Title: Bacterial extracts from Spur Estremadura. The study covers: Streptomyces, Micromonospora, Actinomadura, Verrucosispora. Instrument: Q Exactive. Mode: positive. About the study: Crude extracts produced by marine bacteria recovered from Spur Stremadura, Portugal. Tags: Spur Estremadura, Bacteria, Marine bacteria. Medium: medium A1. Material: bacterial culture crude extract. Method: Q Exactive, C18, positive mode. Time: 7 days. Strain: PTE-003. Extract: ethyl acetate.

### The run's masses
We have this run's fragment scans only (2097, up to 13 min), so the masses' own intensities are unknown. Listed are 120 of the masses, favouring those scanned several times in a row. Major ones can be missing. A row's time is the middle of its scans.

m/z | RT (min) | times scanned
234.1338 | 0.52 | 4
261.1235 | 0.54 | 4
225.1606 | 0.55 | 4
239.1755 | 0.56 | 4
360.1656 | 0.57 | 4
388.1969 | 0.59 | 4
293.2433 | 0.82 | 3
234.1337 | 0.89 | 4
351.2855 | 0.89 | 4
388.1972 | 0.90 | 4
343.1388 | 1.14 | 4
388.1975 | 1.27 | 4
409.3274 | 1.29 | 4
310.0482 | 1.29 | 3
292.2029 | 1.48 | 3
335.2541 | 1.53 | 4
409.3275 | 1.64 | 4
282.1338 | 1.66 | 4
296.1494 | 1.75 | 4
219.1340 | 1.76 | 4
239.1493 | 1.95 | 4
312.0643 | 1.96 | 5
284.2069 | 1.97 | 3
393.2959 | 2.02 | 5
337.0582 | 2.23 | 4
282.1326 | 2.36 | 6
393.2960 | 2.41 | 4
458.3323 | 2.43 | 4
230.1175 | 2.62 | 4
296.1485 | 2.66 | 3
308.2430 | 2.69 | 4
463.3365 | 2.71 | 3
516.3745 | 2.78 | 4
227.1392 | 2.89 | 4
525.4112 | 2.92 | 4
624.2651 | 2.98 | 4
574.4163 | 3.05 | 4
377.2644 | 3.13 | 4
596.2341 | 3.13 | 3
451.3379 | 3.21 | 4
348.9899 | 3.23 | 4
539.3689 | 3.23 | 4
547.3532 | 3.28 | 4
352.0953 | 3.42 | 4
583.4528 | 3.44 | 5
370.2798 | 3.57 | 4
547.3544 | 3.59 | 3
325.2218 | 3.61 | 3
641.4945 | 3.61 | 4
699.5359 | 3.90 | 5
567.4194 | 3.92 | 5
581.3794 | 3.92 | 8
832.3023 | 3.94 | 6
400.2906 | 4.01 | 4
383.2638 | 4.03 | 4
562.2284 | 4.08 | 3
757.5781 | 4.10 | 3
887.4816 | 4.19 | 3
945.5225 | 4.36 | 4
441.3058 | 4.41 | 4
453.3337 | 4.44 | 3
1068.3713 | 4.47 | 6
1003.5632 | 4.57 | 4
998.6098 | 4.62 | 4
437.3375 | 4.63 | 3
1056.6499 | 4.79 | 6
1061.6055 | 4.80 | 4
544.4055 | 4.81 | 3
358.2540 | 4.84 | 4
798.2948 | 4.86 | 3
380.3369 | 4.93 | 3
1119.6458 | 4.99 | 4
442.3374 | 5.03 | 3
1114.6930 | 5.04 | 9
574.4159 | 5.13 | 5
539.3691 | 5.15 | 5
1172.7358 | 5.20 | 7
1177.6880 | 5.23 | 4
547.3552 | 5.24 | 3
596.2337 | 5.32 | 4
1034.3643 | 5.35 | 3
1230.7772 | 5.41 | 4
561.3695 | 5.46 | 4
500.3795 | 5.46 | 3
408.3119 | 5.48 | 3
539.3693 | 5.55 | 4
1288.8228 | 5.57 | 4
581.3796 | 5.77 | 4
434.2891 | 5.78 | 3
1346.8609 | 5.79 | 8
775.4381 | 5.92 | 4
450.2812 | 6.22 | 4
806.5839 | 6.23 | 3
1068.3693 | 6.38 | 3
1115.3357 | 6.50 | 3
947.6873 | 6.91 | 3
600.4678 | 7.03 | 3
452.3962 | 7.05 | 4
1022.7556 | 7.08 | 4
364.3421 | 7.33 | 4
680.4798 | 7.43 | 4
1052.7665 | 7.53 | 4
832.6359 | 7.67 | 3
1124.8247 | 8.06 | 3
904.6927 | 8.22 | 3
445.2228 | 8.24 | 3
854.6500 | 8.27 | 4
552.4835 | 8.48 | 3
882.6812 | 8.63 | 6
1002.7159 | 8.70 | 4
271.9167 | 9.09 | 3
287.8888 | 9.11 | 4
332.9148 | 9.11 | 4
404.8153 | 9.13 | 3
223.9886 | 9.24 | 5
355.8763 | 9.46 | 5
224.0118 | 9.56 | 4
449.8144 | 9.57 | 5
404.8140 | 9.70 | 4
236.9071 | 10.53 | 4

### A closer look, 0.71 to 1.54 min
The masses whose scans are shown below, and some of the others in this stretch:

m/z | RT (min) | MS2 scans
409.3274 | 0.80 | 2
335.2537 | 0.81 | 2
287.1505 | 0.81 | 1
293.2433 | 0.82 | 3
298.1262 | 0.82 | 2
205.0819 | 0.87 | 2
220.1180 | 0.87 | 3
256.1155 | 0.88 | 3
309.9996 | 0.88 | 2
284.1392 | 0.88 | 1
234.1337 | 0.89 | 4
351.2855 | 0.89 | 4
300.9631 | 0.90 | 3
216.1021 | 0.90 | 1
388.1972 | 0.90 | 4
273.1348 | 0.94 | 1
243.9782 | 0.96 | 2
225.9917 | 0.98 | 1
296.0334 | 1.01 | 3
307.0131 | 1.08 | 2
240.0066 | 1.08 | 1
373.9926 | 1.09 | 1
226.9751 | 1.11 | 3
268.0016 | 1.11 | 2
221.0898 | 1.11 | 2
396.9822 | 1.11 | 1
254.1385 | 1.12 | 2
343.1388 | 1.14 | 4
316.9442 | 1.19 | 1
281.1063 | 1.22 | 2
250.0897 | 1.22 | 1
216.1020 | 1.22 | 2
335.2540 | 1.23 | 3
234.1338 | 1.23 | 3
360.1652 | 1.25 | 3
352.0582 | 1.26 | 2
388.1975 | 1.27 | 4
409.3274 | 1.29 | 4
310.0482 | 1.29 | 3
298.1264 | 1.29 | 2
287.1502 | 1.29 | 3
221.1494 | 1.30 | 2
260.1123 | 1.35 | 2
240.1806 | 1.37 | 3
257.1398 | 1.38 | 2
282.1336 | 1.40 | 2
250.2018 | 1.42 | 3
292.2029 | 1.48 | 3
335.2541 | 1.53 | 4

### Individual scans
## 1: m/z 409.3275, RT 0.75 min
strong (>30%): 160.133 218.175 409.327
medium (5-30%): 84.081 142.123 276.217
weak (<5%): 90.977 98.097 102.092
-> C20H45N2O6+; most likely C20H44N2O6 as [M+H]+. No structure assigned.
Ranked candidates for C20H44N2O6 [M+H]+: CC(O)COC(C)CN(CCN(CC(C)O)CC(C)OCC(C)O)CC(C)O (in silico) 0.10; none of these 0.90
Fragment ions: m/z 409.327 precursor; m/z 276.217 C14H30NO4+; m/z 218.175 C11H24NO3+; m/z 160.133 C8H18NO2+; m/z 142.123 C8H16NO+; m/z 84.081 C5H10N+

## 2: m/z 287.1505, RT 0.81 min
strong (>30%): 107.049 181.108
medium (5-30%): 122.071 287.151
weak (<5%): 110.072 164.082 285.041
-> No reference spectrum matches. Formula candidates: C15H19N4O2+, score 0.86. If right, neutral C15H18N4O2, [M+H]+. If C15H19N4O2+: fragments: 181.108 C8H13N4O+, 122.071 C6H8N3+, 107.049 C7H7O+.

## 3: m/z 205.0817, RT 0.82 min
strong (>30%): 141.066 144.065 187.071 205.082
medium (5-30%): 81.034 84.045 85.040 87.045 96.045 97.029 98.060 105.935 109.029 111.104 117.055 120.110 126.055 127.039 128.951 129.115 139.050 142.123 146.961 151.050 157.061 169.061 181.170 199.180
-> C7H13N2O5+; most likely C7H12N2O5 as [M+H]+. No structure assigned.
Ranked candidates for C7H12N2O5 [M+H]+: O=C1NC2OC(C(O)CO)C(O)C2N1 0.05; Trehalamine, N=C1NC2C(O1)C(O)C(O)C2(O)CO 0.05; none of these 0.90
Fragment ions: m/z 205.082 precursor; m/z 187.071 C7H11N2O4+ (loss of H2O); m/z 169.061 C7H9N2O3+ (loss of 2 H2O); m/z 157.061 C6H9N2O3+ (loss of CH4O2); m/z 151.050 C7H7N2O2+ (loss of 3 H2O); m/z 144.065 C6H10NO3+ (loss of CH3NO2); m/z 141.066 C6H9N2O2+ (loss of CH2O2 + H2O); m/z 139.050 C6H7N2O2+; m/z 127.039 C6H7O3+ (loss of CH6N2O2); m/z 126.055 C6H8NO2+ (loss of CH5NO3); m/z 117.055 C5H9O3+ (loss of C2H4N2O2); m/z 109.029 C6H5O2+; m/z 98.060 C5H8NO+; m/z 97.029 C5H5O2+; m/z 96.045 C5H6NO+; m/z 87.045 C4H7O2+; m/z 85.040 C3H5N2O+; m/z 84.045 C4H6NO+; m/z 81.034 C5H5O+

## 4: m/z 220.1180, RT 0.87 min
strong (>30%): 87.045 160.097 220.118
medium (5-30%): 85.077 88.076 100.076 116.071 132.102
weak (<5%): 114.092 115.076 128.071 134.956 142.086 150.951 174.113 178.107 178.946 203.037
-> C9H18NO5+; most likely C9H17NO5 as [M+H]+. No structure assigned. Class: Carboxylic acids and derivatives.
Fragment ions: m/z 220.118 precursor; m/z 160.097 C7H14NO3+ (loss of C2H4O2); m/z 142.086 C7H12NO2+ (loss of C2H6O3); m/z 132.102 C6H14NO2+ (loss of C3H4O3); m/z 128.071 C6H10NO2+ (loss of C3H8O3); m/z 116.071 C5H10NO2+; m/z 115.076 C6H11O2+; m/z 100.076 C5H10NO+; m/z 88.076 C4H10NO+; m/z 87.045 C4H7O2+

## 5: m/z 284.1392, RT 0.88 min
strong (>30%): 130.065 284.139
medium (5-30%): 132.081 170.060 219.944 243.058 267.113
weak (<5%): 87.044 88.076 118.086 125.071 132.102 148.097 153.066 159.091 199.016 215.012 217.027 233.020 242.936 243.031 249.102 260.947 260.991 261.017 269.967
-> [M+H]+ of C16H17N3O2; probably cyclo(L-Trp-L-Pro), O=C1NC(Cc2c[nH]c3ccccc23)C(=O)N2CCCC12 or a near isomer.
Fragment ions: m/z 284.139 precursor; m/z 267.113 C16H15N2O2+ (loss of NH3); m/z 249.102 C16H13N2O+ (loss of H2O + NH3); m/z 170.060 C11H8NO+; m/z 132.081 C9H10N+; m/z 130.065 C9H8N+

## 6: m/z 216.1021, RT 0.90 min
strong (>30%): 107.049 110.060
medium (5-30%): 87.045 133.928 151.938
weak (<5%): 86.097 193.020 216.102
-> C13H14NO2+; most likely C13H13NO2 as [M+H]+. No structure assigned.
Fragment ions: m/z 216.102 precursor; m/z 110.060 C6H8NO+; m/z 107.049 C7H7O+; m/z 87.045 C4H7O2+

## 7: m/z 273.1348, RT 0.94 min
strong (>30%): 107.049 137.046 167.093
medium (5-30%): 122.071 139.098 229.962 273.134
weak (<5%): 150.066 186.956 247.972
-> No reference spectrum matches. Formula candidates: C14H17N4O2+, score 0.62. If right, neutral C14H16N4O2, [M+H]+. If C14H17N4O2+: fragments: 167.093 C7H11N4O+, 139.098 C6H11N4+, 137.046 C5H5N4O+, 122.071 C6H8N3+, 107.049 C7H7O+.

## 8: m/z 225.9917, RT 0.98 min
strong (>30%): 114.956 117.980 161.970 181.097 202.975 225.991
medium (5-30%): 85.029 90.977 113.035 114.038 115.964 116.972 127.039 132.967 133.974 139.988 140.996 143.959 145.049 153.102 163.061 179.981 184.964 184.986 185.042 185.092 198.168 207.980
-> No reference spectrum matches. Formula: undetermined.

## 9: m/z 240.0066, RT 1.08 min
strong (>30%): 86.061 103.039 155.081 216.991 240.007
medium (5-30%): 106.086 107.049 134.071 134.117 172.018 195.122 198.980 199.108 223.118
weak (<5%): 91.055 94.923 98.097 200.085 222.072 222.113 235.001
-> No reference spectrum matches. Formula: undetermined.

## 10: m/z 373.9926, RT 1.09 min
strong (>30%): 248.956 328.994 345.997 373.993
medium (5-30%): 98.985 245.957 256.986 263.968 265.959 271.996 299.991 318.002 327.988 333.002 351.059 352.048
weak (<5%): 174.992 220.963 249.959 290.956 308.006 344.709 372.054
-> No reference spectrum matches. Formula candidates: C14H13ClNO5S2+, score 0.09. Neutral losses: CO to 345.997, CH2O2 to 327.988.

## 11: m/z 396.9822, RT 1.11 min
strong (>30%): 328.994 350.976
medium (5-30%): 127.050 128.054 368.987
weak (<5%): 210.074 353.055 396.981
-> Tentative composition C10H9N2O13S+.
Fragment ions: m/z 396.981 precursor; m/z 368.987 C9H9N2O12S+ (loss of CO); m/z 350.976 C9H7N2O11S+ (loss of CH2O2)

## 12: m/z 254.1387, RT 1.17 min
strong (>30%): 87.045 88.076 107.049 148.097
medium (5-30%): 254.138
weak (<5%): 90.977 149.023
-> C13H20NO4+; most likely C13H19NO4 as [M+H]+. No structure assigned.
Fragment ions: m/z 254.138 precursor; m/z 148.097 C6H14NO3+; m/z 107.049 C7H7O+; m/z 88.076 C4H10NO+; m/z 87.045 C4H7O2+

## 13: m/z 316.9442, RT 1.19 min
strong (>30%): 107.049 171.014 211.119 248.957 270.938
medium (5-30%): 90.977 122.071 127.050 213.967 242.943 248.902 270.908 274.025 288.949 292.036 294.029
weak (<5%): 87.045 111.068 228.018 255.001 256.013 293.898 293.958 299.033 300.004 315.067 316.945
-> Tentative composition C12H7Cl2O4S+. Some main peaks are unassigned, so the spectrum may be mixed.

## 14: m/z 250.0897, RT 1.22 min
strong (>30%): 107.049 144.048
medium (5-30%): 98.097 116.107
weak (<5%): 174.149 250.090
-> Level 4: C13H15NO2S | [M+H]+.
Fragment ions: m/z 250.090 precursor; m/z 144.048 C6H10NOS+; m/z 107.049 C7H7O+; m/z 98.097 C6H12N+

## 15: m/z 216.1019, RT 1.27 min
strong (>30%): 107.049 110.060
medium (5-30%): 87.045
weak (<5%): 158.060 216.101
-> C13H14NO2+; most likely C13H13NO2 as [M+H]+. No structure assigned.
Fragment ions: m/z 216.101 precursor; m/z 110.060 C6H8NO+; m/z 107.049 C7H7O+; m/z 87.045 C4H7O2+

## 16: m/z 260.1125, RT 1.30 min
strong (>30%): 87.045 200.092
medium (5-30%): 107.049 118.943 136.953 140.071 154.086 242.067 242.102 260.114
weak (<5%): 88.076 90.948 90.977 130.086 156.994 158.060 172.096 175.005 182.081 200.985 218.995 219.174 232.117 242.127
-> Tentative composition C11H18NO6+.
Fragment ions: m/z 260.114 precursor; m/z 242.102 C11H16NO5+ (loss of H2O); m/z 200.092 C9H14NO4+ (loss of C2H4O2); m/z 154.086 C8H12NO2+; m/z 140.071 C7H10NO2+; m/z 130.086 C6H12NO2+; m/z 107.049 C7H7O+; m/z 87.045 C4H7O2+

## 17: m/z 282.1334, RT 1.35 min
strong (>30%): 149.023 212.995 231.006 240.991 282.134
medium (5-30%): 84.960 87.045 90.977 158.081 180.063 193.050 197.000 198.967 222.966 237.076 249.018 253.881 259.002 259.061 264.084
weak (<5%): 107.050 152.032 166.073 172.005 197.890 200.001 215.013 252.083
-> Reads as calcium adduct ion (CaC8H24N3O5+).

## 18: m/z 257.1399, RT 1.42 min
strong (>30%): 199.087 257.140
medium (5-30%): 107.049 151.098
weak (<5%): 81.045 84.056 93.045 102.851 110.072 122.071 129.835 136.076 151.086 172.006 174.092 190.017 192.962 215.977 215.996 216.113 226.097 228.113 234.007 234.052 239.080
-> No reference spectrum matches. Formula candidates: C14H17N4O+, score 0.58. If right, neutral C14H16N4O, [M+H]+. If C14H17N4O+: assigned product ions: 228.113 C13H14N3O+, 216.113 C12H14N3O+, 199.087 C12H11N2O+, 151.098 C7H11N4+, 151.086 C8H11N2O+, 136.076 C8H10NO+, 122.071 C6H8N3+, 110.072 C5H8N3+, 107.049 C7H7O+, 93.045 C5H5N2+, 84.056 C3H6N3+, 81.045 C4H5N2+.

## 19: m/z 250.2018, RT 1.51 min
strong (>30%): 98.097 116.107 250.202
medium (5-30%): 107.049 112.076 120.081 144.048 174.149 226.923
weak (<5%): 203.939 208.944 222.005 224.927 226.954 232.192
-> Tentative composition C12H28NO4+.
Fragment ions: m/z 250.202 precursor; m/z 174.149 C9H20NO2+ (loss of C3H8O2); m/z 120.081 C8H10N+; m/z 116.107 C6H14NO+; m/z 112.076 C6H10NO+; m/z 107.049 C7H7O+; m/z 98.097 C6H12N+

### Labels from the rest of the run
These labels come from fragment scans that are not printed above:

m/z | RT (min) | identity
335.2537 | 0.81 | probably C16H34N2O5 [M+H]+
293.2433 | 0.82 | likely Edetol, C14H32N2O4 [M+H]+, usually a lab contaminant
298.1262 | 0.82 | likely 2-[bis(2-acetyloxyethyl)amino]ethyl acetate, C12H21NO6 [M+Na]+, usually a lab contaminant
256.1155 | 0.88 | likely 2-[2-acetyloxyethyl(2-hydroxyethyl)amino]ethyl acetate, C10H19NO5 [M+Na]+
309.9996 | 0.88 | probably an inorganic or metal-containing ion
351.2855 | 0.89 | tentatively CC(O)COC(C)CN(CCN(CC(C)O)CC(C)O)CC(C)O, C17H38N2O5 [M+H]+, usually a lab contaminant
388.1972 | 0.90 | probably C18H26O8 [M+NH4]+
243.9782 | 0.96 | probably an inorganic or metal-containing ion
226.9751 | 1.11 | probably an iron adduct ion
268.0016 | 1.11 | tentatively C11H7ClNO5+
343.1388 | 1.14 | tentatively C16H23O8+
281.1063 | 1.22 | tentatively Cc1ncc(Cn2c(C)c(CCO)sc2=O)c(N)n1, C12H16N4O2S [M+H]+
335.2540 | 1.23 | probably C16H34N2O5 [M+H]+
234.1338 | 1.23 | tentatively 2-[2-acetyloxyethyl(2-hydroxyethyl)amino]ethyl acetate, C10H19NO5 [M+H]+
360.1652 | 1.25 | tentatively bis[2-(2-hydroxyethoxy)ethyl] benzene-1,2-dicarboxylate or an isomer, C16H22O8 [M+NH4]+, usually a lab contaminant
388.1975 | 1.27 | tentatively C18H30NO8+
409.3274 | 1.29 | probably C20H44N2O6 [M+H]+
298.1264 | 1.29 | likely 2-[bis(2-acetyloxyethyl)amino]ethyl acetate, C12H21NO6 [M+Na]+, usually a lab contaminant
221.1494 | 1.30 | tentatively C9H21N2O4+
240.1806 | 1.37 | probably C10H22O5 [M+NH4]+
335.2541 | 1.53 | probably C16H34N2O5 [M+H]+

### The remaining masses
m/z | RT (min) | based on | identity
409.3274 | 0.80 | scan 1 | probably C20H44N2O6 [M+H]+
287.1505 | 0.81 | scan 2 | unknown
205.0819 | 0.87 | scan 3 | probably C7H12N2O5 [M+H]+
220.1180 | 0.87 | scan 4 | probably C9H17NO5 [M+H]+
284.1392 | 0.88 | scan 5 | likely cyclo(L-Trp-L-Pro) or an isomer, C16H17N3O2 [M+H]+
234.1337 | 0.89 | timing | probably [M+H]+ of the molecule that gives 256.1155 (C10H19NO5)
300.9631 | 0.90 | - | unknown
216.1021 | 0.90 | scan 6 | probably C13H13NO2 [M+H]+
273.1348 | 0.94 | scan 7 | unknown
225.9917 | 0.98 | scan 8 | unknown
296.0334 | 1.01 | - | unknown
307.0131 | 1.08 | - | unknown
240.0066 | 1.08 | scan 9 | unknown
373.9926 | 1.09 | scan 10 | unknown
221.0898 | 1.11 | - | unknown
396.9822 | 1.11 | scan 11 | tentatively C10H9N2O13S+
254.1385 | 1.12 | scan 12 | probably C13H19NO4 [M+H]+
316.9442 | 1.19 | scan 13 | tentatively C12H7Cl2O4S+ (the spectrum may be mixed)
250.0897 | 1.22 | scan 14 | probably C13H15NO2S [M+H]+
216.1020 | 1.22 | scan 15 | probably C13H13NO2 [M+H]+
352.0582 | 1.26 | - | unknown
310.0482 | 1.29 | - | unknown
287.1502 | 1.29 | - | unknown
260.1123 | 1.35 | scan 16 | tentatively C11H18NO6+
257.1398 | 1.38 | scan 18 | unknown
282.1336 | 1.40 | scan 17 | probably a calcium adduct ion
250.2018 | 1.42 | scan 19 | tentatively C12H28NO4+
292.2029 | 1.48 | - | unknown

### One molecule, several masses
- At 0.88 min, 2 masses probably come from one molecule, likely 2-[2-acetyloxyethyl(2-hydroxyethyl)amino]ethyl acetate (C10H19NO5): 256.1155 [M+Na]+ and 234.1337 [M+H]+.